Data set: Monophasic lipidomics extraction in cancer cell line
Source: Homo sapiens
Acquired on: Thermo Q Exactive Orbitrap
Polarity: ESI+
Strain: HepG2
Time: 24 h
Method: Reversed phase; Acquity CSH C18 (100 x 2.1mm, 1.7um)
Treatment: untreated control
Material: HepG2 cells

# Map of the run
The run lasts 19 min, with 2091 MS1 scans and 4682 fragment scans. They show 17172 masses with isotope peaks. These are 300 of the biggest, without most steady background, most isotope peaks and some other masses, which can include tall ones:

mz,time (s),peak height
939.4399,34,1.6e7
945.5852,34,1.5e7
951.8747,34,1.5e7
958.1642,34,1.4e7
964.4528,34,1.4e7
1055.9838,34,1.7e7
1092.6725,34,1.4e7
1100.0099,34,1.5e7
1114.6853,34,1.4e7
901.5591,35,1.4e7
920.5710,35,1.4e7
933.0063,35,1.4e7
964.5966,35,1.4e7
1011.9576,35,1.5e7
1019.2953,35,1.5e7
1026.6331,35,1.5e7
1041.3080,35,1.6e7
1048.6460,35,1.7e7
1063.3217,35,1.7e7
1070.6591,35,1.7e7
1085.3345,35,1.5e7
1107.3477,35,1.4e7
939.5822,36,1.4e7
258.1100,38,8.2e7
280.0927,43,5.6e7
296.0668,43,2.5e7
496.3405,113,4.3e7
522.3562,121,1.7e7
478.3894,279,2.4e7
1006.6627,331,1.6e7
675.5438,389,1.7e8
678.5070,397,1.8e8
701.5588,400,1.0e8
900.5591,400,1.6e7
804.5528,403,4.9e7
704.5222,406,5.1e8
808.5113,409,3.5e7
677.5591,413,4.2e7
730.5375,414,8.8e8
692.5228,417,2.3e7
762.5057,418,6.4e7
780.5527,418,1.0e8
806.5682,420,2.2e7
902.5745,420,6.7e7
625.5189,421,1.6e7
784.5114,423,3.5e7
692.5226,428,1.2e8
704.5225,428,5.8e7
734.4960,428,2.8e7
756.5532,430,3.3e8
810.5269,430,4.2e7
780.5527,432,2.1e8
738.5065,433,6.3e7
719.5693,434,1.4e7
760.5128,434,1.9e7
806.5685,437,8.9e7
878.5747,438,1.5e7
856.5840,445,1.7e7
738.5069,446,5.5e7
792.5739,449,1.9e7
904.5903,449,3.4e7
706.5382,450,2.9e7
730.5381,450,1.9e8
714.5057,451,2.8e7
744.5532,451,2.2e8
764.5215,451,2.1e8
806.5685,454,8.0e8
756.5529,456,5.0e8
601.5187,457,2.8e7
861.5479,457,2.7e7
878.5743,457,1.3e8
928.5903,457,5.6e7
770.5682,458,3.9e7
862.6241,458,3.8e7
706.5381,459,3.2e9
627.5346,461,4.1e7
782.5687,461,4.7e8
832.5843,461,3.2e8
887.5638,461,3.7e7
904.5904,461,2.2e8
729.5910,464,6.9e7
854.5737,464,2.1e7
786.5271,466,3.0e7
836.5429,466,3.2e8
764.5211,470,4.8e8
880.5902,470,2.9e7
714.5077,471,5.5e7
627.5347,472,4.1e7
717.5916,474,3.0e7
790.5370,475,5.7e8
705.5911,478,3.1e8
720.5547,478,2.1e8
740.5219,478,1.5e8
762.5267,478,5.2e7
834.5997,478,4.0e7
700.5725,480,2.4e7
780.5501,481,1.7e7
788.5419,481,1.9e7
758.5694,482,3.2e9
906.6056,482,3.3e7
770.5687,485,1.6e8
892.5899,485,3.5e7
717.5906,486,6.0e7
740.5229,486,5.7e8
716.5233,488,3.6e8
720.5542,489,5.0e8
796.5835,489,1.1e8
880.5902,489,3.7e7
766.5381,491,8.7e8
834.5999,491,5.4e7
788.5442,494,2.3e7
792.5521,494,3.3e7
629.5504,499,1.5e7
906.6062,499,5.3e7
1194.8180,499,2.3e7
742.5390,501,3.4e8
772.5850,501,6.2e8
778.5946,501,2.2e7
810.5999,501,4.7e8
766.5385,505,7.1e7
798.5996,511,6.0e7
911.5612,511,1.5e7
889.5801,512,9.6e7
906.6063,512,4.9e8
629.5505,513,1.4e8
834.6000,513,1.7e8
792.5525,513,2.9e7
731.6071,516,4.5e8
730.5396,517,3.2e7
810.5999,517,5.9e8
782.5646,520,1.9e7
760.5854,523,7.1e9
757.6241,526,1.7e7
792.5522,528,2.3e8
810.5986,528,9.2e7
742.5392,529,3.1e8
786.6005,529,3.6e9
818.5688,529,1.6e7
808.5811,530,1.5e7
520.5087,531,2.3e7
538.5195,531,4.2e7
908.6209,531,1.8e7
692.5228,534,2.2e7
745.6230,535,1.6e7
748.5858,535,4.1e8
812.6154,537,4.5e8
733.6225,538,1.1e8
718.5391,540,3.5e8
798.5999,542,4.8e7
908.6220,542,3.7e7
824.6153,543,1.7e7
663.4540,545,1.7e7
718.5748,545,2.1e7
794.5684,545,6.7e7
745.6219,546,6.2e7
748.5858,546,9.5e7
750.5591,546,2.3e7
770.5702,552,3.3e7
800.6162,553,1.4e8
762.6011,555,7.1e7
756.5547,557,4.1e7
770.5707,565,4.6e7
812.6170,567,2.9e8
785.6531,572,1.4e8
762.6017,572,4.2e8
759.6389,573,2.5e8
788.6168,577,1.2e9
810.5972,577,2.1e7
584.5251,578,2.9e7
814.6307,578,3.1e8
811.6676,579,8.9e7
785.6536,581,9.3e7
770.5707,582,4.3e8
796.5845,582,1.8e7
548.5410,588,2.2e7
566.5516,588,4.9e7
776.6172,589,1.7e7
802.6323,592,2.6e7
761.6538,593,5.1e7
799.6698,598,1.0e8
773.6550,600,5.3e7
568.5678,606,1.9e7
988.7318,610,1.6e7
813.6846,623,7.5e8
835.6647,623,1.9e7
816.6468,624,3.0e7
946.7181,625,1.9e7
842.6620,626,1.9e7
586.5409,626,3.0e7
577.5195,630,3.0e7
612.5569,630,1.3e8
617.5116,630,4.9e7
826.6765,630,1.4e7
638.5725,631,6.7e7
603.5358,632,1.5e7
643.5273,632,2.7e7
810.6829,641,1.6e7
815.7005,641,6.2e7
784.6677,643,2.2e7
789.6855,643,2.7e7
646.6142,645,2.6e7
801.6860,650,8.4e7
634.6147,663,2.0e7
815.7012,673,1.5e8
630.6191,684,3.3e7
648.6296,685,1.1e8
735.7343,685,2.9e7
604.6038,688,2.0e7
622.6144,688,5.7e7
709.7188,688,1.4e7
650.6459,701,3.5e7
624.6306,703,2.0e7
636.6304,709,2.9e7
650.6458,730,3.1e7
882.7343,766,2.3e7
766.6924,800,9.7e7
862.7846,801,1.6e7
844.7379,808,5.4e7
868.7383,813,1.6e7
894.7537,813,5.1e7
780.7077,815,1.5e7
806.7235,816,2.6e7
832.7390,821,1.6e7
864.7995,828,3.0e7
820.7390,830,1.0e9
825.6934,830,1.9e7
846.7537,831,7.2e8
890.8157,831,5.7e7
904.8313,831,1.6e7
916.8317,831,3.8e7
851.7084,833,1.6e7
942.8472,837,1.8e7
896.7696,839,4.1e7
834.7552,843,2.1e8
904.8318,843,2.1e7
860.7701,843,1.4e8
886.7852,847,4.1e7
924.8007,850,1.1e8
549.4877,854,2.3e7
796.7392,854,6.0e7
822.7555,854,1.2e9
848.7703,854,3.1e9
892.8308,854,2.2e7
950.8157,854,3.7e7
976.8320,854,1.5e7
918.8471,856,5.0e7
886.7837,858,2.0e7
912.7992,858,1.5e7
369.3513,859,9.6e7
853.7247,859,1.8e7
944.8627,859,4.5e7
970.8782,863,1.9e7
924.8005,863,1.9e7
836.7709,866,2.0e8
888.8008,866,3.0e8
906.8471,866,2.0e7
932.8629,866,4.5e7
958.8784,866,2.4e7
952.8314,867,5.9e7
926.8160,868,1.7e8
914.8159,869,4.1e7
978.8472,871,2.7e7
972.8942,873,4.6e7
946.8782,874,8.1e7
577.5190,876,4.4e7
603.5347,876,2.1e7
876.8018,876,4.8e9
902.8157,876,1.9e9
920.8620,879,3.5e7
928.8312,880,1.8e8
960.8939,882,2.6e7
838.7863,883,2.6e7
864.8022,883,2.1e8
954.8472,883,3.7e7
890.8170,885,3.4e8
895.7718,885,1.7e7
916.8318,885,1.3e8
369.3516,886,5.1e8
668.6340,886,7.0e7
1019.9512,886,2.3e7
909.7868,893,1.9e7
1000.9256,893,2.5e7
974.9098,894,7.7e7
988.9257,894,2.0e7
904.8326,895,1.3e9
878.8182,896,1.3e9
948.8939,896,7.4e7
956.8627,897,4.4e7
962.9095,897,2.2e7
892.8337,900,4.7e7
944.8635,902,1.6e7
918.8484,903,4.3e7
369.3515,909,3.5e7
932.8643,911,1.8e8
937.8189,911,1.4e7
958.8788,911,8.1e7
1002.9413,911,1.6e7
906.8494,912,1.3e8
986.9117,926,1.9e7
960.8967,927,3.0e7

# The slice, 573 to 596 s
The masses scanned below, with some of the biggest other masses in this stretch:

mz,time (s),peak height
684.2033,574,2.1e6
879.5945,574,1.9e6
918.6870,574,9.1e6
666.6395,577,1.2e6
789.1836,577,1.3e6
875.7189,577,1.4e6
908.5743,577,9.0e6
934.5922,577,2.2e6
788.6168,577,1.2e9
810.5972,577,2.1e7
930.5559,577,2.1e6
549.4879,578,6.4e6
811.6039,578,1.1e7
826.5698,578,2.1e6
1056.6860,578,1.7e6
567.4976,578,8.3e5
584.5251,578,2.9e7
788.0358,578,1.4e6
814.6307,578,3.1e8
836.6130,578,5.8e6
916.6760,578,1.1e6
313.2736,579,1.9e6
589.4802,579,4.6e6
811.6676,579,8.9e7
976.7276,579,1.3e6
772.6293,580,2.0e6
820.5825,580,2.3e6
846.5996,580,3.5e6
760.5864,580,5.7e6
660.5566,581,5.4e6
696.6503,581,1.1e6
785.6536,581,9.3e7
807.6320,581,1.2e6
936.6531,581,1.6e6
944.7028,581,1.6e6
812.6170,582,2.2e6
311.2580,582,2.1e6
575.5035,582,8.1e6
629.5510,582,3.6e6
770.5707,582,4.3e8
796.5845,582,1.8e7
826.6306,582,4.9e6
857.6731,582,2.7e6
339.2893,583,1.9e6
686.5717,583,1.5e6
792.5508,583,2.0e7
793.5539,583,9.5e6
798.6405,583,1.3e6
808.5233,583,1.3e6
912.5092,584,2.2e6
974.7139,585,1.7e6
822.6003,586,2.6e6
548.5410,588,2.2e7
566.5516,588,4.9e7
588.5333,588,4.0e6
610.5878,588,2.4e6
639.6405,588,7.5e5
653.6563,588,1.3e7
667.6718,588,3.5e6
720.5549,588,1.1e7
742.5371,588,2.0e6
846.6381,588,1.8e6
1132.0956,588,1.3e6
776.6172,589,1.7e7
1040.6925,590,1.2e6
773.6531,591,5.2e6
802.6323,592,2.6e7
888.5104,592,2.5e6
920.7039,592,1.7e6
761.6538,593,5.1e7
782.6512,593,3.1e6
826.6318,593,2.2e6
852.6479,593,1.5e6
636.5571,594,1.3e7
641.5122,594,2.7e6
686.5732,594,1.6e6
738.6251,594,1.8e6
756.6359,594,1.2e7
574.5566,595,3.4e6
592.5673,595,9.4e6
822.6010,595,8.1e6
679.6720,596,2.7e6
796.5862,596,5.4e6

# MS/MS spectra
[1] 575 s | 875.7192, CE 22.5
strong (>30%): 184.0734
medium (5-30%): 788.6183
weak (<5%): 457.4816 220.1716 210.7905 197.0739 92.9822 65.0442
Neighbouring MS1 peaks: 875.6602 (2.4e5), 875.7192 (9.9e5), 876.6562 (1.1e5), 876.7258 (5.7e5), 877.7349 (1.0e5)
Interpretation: Ion C49H100N2O8P+, likely [M+NH4]+ of C49H96NO8P; structure open.
Assigned peaks: 788.6183 = C44H87NO8P+ (loss of C5H13N) | 184.0734 = C5H15NO4P+

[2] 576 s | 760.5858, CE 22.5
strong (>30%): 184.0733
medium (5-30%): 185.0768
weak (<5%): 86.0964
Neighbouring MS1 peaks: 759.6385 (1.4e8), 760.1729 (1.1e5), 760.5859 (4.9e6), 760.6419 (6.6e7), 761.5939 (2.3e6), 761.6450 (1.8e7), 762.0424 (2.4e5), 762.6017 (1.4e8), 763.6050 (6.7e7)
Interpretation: Probably PC 34:1, C42H82NO8P, as [M+H]+. The spectrum may be mixed.
Assigned peaks: 184.0733 = C5H15NO4P+

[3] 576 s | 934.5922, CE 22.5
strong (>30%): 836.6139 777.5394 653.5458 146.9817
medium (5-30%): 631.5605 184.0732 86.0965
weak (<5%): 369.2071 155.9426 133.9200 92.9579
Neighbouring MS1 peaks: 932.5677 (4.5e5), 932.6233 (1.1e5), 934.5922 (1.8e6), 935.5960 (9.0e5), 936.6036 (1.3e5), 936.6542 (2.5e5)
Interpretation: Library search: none. No confident formula. Mass differences fit H3PO4 to 836.6139. Low-mass fragments fit 86.0965 C5H12N+.

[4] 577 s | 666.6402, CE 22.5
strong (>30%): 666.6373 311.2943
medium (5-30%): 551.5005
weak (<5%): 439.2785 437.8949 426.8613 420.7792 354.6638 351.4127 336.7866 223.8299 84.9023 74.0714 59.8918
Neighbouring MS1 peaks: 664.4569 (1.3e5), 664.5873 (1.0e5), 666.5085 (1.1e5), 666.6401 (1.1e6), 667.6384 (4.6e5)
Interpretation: Ion formula probably C42H84NO4+. This scan alone may not settle the call.
Assigned peaks: 666.6373 = precursor | 551.5005 = C35H67O4+ (loss of C7H17N) | 311.2943 = C20H39O2+
Candidates for C42H84NO4 [M]+, with the chance of each: dimethylbis[2-(octadecanoyloxy)ethyl]azanium, CCCCCCCCCCCCCCCCCC(=O)OCC[N+](C)(C)CCOC(=O)CCCCCCCCCCCCCCCCC 0.10 | other 0.90

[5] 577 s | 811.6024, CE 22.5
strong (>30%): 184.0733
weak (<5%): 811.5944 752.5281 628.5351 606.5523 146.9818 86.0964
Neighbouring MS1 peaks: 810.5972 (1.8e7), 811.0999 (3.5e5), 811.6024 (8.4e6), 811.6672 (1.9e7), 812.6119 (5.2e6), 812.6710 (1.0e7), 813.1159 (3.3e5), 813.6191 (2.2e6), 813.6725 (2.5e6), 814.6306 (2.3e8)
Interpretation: Ion formula probably C44H86NNaO8P+. The selected precursor is its M+1 isotope peak. The spectrum may be mixed.

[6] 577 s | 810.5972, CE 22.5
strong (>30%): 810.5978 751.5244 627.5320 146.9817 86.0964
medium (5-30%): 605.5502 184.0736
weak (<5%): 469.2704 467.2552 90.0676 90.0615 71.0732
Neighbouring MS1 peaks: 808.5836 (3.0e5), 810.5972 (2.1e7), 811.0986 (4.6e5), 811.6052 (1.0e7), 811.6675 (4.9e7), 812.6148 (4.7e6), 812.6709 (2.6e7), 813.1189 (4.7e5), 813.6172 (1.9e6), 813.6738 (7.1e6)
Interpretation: [M+Na]+ of PC 36:1, C44H86NO8P. Another ion of the same compound would help confirm this.
Assigned peaks: 810.5978 = precursor | 751.5244 = C41H77NaO8P+ (loss of C3H9N) | 146.9817 = C2H5NaO4P+ | 86.0964 = C5H12N+

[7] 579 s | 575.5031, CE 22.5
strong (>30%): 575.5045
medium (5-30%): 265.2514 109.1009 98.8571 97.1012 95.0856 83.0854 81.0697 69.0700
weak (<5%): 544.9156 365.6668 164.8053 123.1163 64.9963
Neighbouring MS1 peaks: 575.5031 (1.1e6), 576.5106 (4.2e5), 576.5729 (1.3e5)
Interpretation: Ion formula probably C37H67O4+.
Assigned peaks: 575.5045 = precursor | 265.2514 = C18H33O+ | 123.1163 = C9H15+ | 109.1009 = C8H13+ | 97.1012 = C7H13+ | 95.0856 = C7H11+ | 83.0854 = C6H11+ | 81.0697 = C6H9+ | 69.0700 = C5H9+
Candidates, with the chance of each: CCCCCCCCCCCC1CCC(C2CCC(CCCCCCCCCCCCCC3=CC(C)OC3=O)O2)O1 as [M+H]+ 0.13 | reticulation-1, CCCCCCCCCCCCC(O)C1CCC(C(O)CCCCCCCCCCCCCCC2=CC(C)OC2=O)O1 as [M+H-H2O]+ 0.03 | other 0.84

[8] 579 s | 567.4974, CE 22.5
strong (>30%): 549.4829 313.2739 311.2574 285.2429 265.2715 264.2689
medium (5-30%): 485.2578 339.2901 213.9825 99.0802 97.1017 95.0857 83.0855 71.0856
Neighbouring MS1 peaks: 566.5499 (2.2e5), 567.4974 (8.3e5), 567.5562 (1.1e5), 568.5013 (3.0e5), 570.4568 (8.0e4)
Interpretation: Ion C35H67O5+, likely [M+H]+ of C35H66O5; structure open. Likely class: Glycerolipids.
Assigned peaks: 339.2901 = C21H39O3+ | 313.2739 = C19H37O3+ | 311.2574 = C19H35O3+ | 285.2429 = C17H33O3+ | 99.0802 = C6H11O+ | 97.1017 = C7H13+ | 95.0857 = C7H11+ | 83.0855 = C6H11+ | 71.0856 = C5H11+

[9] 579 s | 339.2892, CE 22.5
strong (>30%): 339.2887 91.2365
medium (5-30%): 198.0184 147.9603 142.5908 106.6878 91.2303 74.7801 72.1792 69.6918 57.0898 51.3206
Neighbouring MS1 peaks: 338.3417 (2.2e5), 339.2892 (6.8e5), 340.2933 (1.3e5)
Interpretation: Composition C21H39O3+; not identified further. This scan alone may not settle the call.

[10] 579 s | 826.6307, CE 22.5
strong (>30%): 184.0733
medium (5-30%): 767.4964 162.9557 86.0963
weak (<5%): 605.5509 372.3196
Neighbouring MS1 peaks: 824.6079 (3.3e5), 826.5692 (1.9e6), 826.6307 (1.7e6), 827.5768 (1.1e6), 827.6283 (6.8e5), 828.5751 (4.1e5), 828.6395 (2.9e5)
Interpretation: Ion C47H89NO8P+, likely [M+H]+ of C47H88NO8P; structure open.
Assigned peaks: 184.0733 = C5H15NO4P+ | 86.0963 = C5H12N+

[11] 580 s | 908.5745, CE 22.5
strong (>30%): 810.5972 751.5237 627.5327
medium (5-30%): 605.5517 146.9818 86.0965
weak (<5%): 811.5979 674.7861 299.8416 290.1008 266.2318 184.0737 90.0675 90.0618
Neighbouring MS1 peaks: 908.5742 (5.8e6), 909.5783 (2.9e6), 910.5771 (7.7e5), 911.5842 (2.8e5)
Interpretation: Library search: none. No confident formula. Mass differences fit H3PO4 to 810.5972. Low-mass fragments fit 86.0965 C5H12N+.

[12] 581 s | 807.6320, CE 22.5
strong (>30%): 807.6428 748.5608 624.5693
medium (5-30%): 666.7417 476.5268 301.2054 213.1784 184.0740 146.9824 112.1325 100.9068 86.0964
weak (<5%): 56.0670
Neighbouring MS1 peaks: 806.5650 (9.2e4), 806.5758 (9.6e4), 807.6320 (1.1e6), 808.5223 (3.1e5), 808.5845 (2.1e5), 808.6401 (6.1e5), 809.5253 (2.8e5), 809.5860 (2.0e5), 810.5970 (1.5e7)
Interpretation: [M+Na]+ of SM 40:2;O2, C45H89N2O6P.
Assigned peaks: 807.6428 = precursor | 748.5608 = C42H80NNaO6P+ (loss of C3H9N) | 146.9824 = C2H5NaO4P+ | 86.0964 = C5H12N+

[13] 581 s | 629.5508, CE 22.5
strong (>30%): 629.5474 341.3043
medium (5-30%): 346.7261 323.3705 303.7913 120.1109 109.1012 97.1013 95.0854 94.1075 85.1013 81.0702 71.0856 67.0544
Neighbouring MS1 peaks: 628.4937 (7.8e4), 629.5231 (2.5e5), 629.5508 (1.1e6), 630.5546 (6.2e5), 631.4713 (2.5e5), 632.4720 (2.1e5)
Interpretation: Ion formula probably C41H73O4+.
Assigned peaks: 629.5474 = precursor | 341.3043 = C21H41O3+ | 109.1012 = C8H13+ | 97.1013 = C7H13+ | 95.0854 = C7H11+ | 85.1013 = C6H13+ | 81.0702 = C6H9+ | 71.0856 = C5H11+ | 67.0544 = C5H7+

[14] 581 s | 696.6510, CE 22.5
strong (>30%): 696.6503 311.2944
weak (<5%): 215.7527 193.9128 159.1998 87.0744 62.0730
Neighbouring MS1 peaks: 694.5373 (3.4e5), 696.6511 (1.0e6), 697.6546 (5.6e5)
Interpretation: Ion formula probably C43H86NO5+.
Assigned peaks: 696.6503 = precursor | 311.2944 = C20H39O2+
Candidates, with the chance of each: 2-hydroxyethyl-methyl-bis(2-octadecanoyloxyethyl)azanium, CCCCCCCCCCCCCCCCCC(=O)OCC[N+](C)(CCO)CCOC(=O)CCCCCCCCCCCCCCCCC as [M]+ 0.25 | CCCCCCCCCCCCCCCCCC(=O)OCCN(CCCO)CCOC(=O)CCCCCCCCCCCCCCCCC as [M+H]+ 0.05 | CCCCCCCCCCCCCCCCCC(=O)OCC[N+](C)(C)CC(O)COC(=O)CCCCCCCCCCCCCCCCC as [M]+ 0.04 | other 0.66

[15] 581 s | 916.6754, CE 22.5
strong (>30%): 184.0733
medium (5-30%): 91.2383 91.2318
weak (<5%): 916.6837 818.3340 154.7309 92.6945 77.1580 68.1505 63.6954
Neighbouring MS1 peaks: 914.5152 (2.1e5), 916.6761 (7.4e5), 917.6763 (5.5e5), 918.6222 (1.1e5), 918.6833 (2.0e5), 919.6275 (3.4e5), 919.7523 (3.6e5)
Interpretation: Ion formula probably C54H95NO8P+. This scan alone may not settle the call.
Assigned peaks: 916.6837 = precursor | 184.0733 = C5H15NO4P+

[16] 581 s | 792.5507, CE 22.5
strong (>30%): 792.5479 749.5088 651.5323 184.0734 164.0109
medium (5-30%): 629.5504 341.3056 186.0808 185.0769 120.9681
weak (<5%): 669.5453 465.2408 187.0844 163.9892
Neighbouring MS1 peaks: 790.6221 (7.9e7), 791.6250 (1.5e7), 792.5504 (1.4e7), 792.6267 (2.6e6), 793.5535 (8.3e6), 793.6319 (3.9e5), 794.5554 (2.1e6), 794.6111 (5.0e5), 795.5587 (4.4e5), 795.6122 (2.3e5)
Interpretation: Ion formula probably C43H80NNaO8P+. Likely class: Glycerophospholipids.
Assigned peaks: 792.5479 = precursor | 749.5088 = C41H75NaO8P+ (loss of C2H5N) | 341.3056 = C21H41O3+ | 120.9681 = C2H2O4P+

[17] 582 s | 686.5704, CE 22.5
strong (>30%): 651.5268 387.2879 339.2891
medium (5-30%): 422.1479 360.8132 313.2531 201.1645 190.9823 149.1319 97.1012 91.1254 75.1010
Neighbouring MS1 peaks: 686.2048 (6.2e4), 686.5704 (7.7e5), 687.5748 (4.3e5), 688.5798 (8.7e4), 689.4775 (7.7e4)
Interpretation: Ion C43H76NO5+, likely [M+NH4]+ of C43H72O5; structure open.
Assigned peaks: 387.2879 = C25H39O3+ | 339.2891 = C21H39O3+ | 313.2531 = C22H33O+ | 201.1645 = C15H21+ | 149.1319 = C11H17+ | 97.1012 = C7H13+

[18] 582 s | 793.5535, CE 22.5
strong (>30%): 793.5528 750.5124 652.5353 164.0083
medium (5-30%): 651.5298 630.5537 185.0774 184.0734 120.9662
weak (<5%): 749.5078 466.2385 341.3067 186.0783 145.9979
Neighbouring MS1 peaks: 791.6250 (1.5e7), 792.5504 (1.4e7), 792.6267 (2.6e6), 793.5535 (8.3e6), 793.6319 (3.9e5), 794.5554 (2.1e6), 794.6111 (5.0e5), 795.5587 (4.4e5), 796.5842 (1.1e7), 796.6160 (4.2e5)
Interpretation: Ion formula probably C43H80NNaO8P+. The selected precursor is its M+1 isotope peak.

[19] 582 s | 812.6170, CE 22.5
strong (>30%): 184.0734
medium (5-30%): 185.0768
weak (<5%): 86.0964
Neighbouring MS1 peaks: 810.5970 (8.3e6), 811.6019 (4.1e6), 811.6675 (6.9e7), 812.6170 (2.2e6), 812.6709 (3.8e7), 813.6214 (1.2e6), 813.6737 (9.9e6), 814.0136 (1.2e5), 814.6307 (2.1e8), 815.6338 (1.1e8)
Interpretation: Ion formula probably C46H87NO8P+. The spectrum may be mixed.
Assigned peaks: 184.0734 = C5H15NO4P+

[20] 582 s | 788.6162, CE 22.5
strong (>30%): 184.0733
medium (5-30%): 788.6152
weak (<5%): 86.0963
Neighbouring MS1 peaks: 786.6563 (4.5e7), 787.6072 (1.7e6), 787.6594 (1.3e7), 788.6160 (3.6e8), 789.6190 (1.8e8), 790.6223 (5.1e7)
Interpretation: Appears at about the same time as scan 6, and together they fit one molecule, C44H86NO8P, as [M+Na]+ there and [M+H]+ here. [M+H]+ of PC 36:1, C44H86NO8P.
Assigned peaks: 788.6152 = precursor | 184.0733 = C5H15NO4P+

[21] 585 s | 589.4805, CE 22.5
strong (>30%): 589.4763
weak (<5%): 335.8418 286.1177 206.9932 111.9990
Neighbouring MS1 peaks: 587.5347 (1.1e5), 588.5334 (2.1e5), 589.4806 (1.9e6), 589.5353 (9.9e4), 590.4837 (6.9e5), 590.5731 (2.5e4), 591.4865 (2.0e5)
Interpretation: Comes out with scan 8, and together they fit one molecule, C35H66O5, as [M+H]+ there and [M+Na]+ here. That would make the ion C35H66NaO5+.

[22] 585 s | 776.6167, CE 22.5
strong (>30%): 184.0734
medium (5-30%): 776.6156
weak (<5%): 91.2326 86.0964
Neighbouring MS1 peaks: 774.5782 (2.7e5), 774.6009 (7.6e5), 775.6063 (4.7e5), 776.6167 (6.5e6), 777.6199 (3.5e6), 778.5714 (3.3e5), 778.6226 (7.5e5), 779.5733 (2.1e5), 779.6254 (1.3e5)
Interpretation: [M+H]+ of PC 35:0, C43H86NO8P.
Assigned peaks: 776.6156 = precursor | 184.0734 = C5H15NO4P+

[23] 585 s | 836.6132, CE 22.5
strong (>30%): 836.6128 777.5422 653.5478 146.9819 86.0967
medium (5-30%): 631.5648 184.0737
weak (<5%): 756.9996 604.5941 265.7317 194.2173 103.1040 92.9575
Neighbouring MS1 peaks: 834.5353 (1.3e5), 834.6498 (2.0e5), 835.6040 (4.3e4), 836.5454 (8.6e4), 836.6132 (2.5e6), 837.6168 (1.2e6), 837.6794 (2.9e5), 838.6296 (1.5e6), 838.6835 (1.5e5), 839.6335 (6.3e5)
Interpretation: Probably PC 38:2, C46H88NO8P, as [M+Na]+. Another ion of the same compound would help confirm this.
Assigned peaks: 836.6128 = precursor | 777.5422 = C43H79NaO8P+ (loss of C3H9N) | 146.9819 = C2H5NaO4P+ | 86.0967 = C5H12N+

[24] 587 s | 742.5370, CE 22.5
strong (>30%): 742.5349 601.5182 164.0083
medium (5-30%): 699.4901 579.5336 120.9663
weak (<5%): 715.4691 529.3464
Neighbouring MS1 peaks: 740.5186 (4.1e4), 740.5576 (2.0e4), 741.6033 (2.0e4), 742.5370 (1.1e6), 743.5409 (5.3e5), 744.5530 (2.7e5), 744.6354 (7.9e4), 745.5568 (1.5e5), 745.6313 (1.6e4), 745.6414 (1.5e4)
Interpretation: A weak lead: PE 34:0, C39H78NO8P, [M+Na]+.
Assigned peaks: 742.5349 = precursor | 699.4901 = C37H73NaO8P+ (loss of C2H5N) | 601.5182 = C37H70NaO4+ (loss of C2H8NO4P) | 164.0083 = C2H8NNaO4P+

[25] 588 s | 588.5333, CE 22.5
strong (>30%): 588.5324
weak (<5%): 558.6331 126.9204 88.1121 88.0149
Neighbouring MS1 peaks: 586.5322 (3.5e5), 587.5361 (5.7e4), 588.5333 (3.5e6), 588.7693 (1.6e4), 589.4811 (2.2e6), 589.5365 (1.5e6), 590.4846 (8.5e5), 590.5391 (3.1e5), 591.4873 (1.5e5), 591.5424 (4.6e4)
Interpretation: A weak lead: Cer 36:1;O2, C36H71NO3, [M+Na]+. Another ion of the same compound would help confirm this.
Assigned peaks: 588.5324 = precursor | 88.1121 = C5H14N+

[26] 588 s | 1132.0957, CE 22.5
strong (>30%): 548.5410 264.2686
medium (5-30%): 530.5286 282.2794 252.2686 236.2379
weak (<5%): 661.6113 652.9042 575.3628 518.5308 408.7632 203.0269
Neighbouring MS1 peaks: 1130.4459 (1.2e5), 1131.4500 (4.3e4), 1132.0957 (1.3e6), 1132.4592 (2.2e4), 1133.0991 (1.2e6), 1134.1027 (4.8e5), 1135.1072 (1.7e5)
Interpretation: Ion formula probably C72H143N2O6+.
Assigned peaks: 282.2794 = C18H36NO+ | 264.2686 = C18H34N+ | 252.2686 = C17H34N+ | 236.2379 = C16H30N+

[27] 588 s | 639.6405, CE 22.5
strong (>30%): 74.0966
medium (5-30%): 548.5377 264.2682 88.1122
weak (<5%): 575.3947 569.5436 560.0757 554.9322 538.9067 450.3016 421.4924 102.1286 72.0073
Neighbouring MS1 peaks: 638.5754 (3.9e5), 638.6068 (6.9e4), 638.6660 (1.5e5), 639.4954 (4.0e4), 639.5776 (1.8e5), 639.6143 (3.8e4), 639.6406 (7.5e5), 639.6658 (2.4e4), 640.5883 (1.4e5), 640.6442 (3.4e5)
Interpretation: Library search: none. Tentative formulas, best first: C40H83N2O3+ 0.60. Assuming C40H83N2O3+: fragments: 264.2682 C18H34N+, 88.1122 C5H14N+, 74.0966 C4H12N+.

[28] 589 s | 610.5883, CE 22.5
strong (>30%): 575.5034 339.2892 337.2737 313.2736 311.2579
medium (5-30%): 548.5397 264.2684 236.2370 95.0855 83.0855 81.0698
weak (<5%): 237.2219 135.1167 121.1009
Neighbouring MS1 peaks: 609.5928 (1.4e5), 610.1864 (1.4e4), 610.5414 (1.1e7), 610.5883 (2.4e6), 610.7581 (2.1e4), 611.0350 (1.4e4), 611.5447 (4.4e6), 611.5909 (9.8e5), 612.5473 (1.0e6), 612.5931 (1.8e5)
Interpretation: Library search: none. No confident formula. Low-mass fragments fit 95.0855 C7H11+, 83.0855 C6H11+, 81.0698 C6H9+. The spectrum may be mixed.

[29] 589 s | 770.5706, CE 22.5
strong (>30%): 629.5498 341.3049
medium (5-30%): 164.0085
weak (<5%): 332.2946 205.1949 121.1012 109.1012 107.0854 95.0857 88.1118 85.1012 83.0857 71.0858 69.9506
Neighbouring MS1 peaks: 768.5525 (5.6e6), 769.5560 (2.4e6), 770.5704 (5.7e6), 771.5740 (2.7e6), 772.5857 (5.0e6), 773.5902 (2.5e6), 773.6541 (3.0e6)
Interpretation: Fragments are those of a phosphatidylethanolamine. Mass fits PE 38:3, C43H80NO8P, as [M+H]+.
Assigned peaks: 629.5498 = C41H73O4+ (loss of C2H8NO4P) | 341.3049 = C21H41O3+

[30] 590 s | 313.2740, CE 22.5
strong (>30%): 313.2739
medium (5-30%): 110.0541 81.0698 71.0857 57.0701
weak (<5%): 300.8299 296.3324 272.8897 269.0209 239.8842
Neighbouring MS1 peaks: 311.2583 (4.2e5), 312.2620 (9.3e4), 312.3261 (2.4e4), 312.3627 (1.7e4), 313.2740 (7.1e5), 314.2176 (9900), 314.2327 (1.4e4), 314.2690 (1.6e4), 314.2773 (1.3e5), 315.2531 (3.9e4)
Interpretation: Ion formula probably C19H37O3+. May be an in-source fragment.

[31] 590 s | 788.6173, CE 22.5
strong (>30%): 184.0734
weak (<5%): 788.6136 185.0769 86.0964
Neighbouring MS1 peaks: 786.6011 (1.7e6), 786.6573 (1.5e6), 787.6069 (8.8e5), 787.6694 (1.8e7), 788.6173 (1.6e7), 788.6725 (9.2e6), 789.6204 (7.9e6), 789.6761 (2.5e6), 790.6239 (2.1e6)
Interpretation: This mass peaks at the same time as that of scan 6, and the two masses fit one molecule, C44H86NO8P, as [M+Na]+ there and [M+H]+ here. The ion is then C44H87NO8P+.
Assigned peaks: 788.6136 = precursor | 184.0734 = C5H15NO4P+

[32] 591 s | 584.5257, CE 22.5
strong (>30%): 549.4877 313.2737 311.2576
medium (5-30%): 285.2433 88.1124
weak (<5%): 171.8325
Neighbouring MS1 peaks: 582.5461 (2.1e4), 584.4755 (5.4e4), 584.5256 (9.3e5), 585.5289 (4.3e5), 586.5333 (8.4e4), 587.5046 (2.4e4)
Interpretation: Elutes with scan 8, and together they fit one molecule, C35H66O5, as [M+H]+ there and [M+NH4]+ here. Level 3: DG 16:0_16:1 | C35H66O5 | [M+NH4]+.
Assigned peaks: 549.4877 = C35H65O4+ (loss of H2O + NH3) | 313.2737 = C19H37O3+ | 311.2576 = C19H35O3+ | 285.2433 = C17H33O3+ | 88.1124 = C5H14N+

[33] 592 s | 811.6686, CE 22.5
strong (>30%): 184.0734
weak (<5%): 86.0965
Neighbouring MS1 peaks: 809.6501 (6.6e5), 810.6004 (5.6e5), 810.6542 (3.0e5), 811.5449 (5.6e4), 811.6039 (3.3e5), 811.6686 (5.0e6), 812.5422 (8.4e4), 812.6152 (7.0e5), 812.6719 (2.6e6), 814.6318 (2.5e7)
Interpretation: Ion C47H92N2O6P+, likely [M+H]+ of C47H91N2O6P; structure open. Likely class: Sphingolipids.
Assigned peaks: 184.0734 = C5H15NO4P+

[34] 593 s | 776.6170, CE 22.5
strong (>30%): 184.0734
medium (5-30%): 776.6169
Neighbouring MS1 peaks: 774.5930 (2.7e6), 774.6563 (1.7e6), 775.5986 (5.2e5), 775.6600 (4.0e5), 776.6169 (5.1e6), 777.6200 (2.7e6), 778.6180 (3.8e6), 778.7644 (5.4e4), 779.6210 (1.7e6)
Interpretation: Ion C43H87NO8P+, likely [M+H]+ of C43H86NO8P; structure open. This scan alone may not settle the call.
Assigned peaks: 776.6169 = precursor | 184.0734 = C5H15NO4P+

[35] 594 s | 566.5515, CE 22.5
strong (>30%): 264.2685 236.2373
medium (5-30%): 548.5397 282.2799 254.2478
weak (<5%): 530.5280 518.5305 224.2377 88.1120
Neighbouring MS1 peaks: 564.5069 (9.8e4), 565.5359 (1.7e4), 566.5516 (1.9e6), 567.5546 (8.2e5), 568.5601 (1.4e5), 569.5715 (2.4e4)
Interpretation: Appears at about the same time as scan 25, and the two masses fit one molecule, C36H71NO3, as [M+Na]+ there and [M+H]+ here. Level 3: Cer 36:1;O2 | C36H71NO3 | [M+H]+.
Assigned peaks: 548.5397 = C36H70NO2+ (loss of H2O) | 530.5280 = C36H68NO+ (loss of 2 H2O) | 282.2799 = C18H36NO+ | 264.2685 = C18H34N+ | 254.2478 = C16H32NO+ | 236.2373 = C16H30N+ | 88.1120 = C5H14N+

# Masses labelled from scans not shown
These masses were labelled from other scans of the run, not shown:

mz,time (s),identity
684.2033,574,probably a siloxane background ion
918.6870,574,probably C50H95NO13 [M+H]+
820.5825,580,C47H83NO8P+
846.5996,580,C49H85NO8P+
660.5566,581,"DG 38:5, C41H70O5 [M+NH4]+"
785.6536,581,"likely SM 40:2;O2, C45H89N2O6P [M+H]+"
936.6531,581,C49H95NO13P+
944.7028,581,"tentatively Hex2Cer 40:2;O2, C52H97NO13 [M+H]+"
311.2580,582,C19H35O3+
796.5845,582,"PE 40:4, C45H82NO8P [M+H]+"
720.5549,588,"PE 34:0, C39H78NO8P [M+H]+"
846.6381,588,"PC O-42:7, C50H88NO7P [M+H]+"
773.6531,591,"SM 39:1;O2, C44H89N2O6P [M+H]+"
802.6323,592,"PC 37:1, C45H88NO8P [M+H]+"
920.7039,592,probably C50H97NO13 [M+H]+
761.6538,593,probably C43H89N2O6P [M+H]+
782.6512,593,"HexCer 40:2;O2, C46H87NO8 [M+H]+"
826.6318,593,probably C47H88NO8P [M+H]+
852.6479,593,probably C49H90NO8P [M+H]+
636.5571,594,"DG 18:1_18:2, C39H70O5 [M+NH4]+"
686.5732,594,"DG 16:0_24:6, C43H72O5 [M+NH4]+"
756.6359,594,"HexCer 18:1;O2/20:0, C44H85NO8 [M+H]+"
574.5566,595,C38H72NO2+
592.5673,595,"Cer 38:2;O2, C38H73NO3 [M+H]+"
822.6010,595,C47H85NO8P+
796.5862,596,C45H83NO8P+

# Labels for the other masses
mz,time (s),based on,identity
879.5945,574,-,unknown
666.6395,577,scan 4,tentatively C42H84NO4+
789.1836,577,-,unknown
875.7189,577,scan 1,probably C49H96NO8P [M+NH4]+
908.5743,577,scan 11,unknown
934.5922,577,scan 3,unknown
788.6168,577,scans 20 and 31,"PC 36:1, C44H86NO8P [M+H]+"
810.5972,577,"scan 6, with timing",probably [M+Na]+ of the molecule that gives 788.6168 (PC 36:1)
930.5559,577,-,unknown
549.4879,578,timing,probably [M+H-H2O]+ of the molecule that gives 584.5251 (DG 16:0_16:1)
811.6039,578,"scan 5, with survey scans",probably an isotope peak of 810.5972
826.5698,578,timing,probably [M+K]+ of the molecule that gives 788.6168 (PC 36:1)
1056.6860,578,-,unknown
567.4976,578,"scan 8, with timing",probably [M+H]+ of the molecule that gives 584.5251 (DG 16:0_16:1)
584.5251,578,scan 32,"DG 16:0_16:1, C35H66O5 [M+NH4]+"
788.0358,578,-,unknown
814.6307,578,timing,probably [M+H]+ of the molecule that gives 836.6130 (likely PC 38:2)
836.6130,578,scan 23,"likely PC 38:2, C46H88NO8P [M+Na]+"
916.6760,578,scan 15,tentatively C54H95NO8P+
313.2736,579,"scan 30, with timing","C19H37O3+, probably an in-source fragment of the molecule that gives 584.5251 (DG 16:0_16:1)"
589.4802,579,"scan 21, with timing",probably [M+Na]+ of the molecule that gives 584.5251 (DG 16:0_16:1)
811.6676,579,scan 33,probably C47H91N2O6P [M+H]+
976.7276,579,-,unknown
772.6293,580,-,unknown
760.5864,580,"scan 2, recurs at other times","likely PC 34:1, C42H82NO8P [M+H]+ (the spectrum may be mixed) (perhaps background, or a peak's tail)"
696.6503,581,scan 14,tentatively C43H86NO5+
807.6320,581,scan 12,"SM 40:2;O2, C45H89N2O6P [M+Na]+"
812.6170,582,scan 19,tentatively C46H87NO8P+ (the spectrum may be mixed)
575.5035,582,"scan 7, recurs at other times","tentatively C37H67O4+ (perhaps background, or a peak's tail)"
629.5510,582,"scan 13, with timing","C41H73O4+, probably an in-source fragment of the molecule that gives 770.5707 (PE 38:3)"
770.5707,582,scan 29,"PE 38:3, C43H80NO8P [M+H]+"
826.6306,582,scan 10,probably C47H88NO8P [M+H]+
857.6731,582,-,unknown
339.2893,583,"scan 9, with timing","C21H39O3+, probably an in-source fragment of the molecule that gives 686.5717 (C43H72O5)"
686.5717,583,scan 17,probably C43H72O5 [M+NH4]+
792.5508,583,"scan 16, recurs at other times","tentatively C43H80NNaO8P+ (perhaps background, or a peak's tail)"
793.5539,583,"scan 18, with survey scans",probably an isotope peak of 792.5508
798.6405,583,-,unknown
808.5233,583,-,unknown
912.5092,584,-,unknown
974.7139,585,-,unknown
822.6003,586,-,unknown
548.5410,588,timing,probably [M+H-H2O]+ of the molecule that gives 566.5516 (Cer 36:1;O2)
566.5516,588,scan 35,"Cer 36:1;O2, C36H71NO3 [M+H]+"
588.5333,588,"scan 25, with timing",probably [M+Na]+ of the molecule that gives 566.5516 (Cer 36:1;O2)
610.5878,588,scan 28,unknown
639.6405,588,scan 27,unknown
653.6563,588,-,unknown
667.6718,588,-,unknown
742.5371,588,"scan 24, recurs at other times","tentatively PE 34:0, C39H78NO8P [M+Na]+ (perhaps background, or a peak's tail)"
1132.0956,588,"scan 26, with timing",probably [2M+H]+ of the molecule that gives 566.5516 (Cer 36:1;O2)
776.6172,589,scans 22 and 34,"PC 35:0, C43H86NO8P [M+H]+"
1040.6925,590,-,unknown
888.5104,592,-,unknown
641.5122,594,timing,probably [M+Na]+ of the molecule that gives 636.5571 (DG 18:1_18:2)
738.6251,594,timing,probably [M+H-H2O]+ of the molecule that gives 756.6359 (HexCer 18:1;O2/20:0)
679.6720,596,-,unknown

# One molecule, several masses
- At 577 s, 3 masses probably come from one molecule, PC 36:1 (C44H86NO8P): 788.6168 [M+H]+, 810.5972 [M+Na]+ and 826.5698 [M+K]+.
- At 578 s, 5 masses probably come from one molecule, DG 16:0_16:1 (C35H66O5): 584.5251 [M+NH4]+, 567.4976 [M+H]+, 589.4802 [M+Na]+, 549.4879 [M+H-H2O]+ and 313.2736 fragment.
- At 578 s, 2 masses probably come from one molecule, likely PC 38:2 (C46H88NO8P): 836.6130 [M+Na]+ and 814.6307 [M+H]+.
- At 582 s, 2 masses probably come from one molecule, PE 38:3 (C43H80NO8P): 770.5707 [M+H]+ and 629.5510 fragment.
- At 583 s, 2 masses probably come from one molecule, C43H72O5: 686.5717 [M+NH4]+ and 339.2893 fragment.
- At 588 s, 4 masses probably come from one molecule, Cer 36:1;O2 (C36H71NO3): 566.5516 [M+H]+, 588.5333 [M+Na]+, 548.5410 [M+H-H2O]+ and 1132.0956 [2M+H]+.
- At 594 s, 2 masses probably come from one molecule, DG 18:1_18:2 (C39H70O5): 636.5571 [M+NH4]+ and 641.5122 [M+Na]+.
- At 594 s, 2 masses probably come from one molecule, HexCer 18:1;O2/20:0 (C44H85NO8): 756.6359 [M+H]+ and 738.6251 [M+H-H2O]+.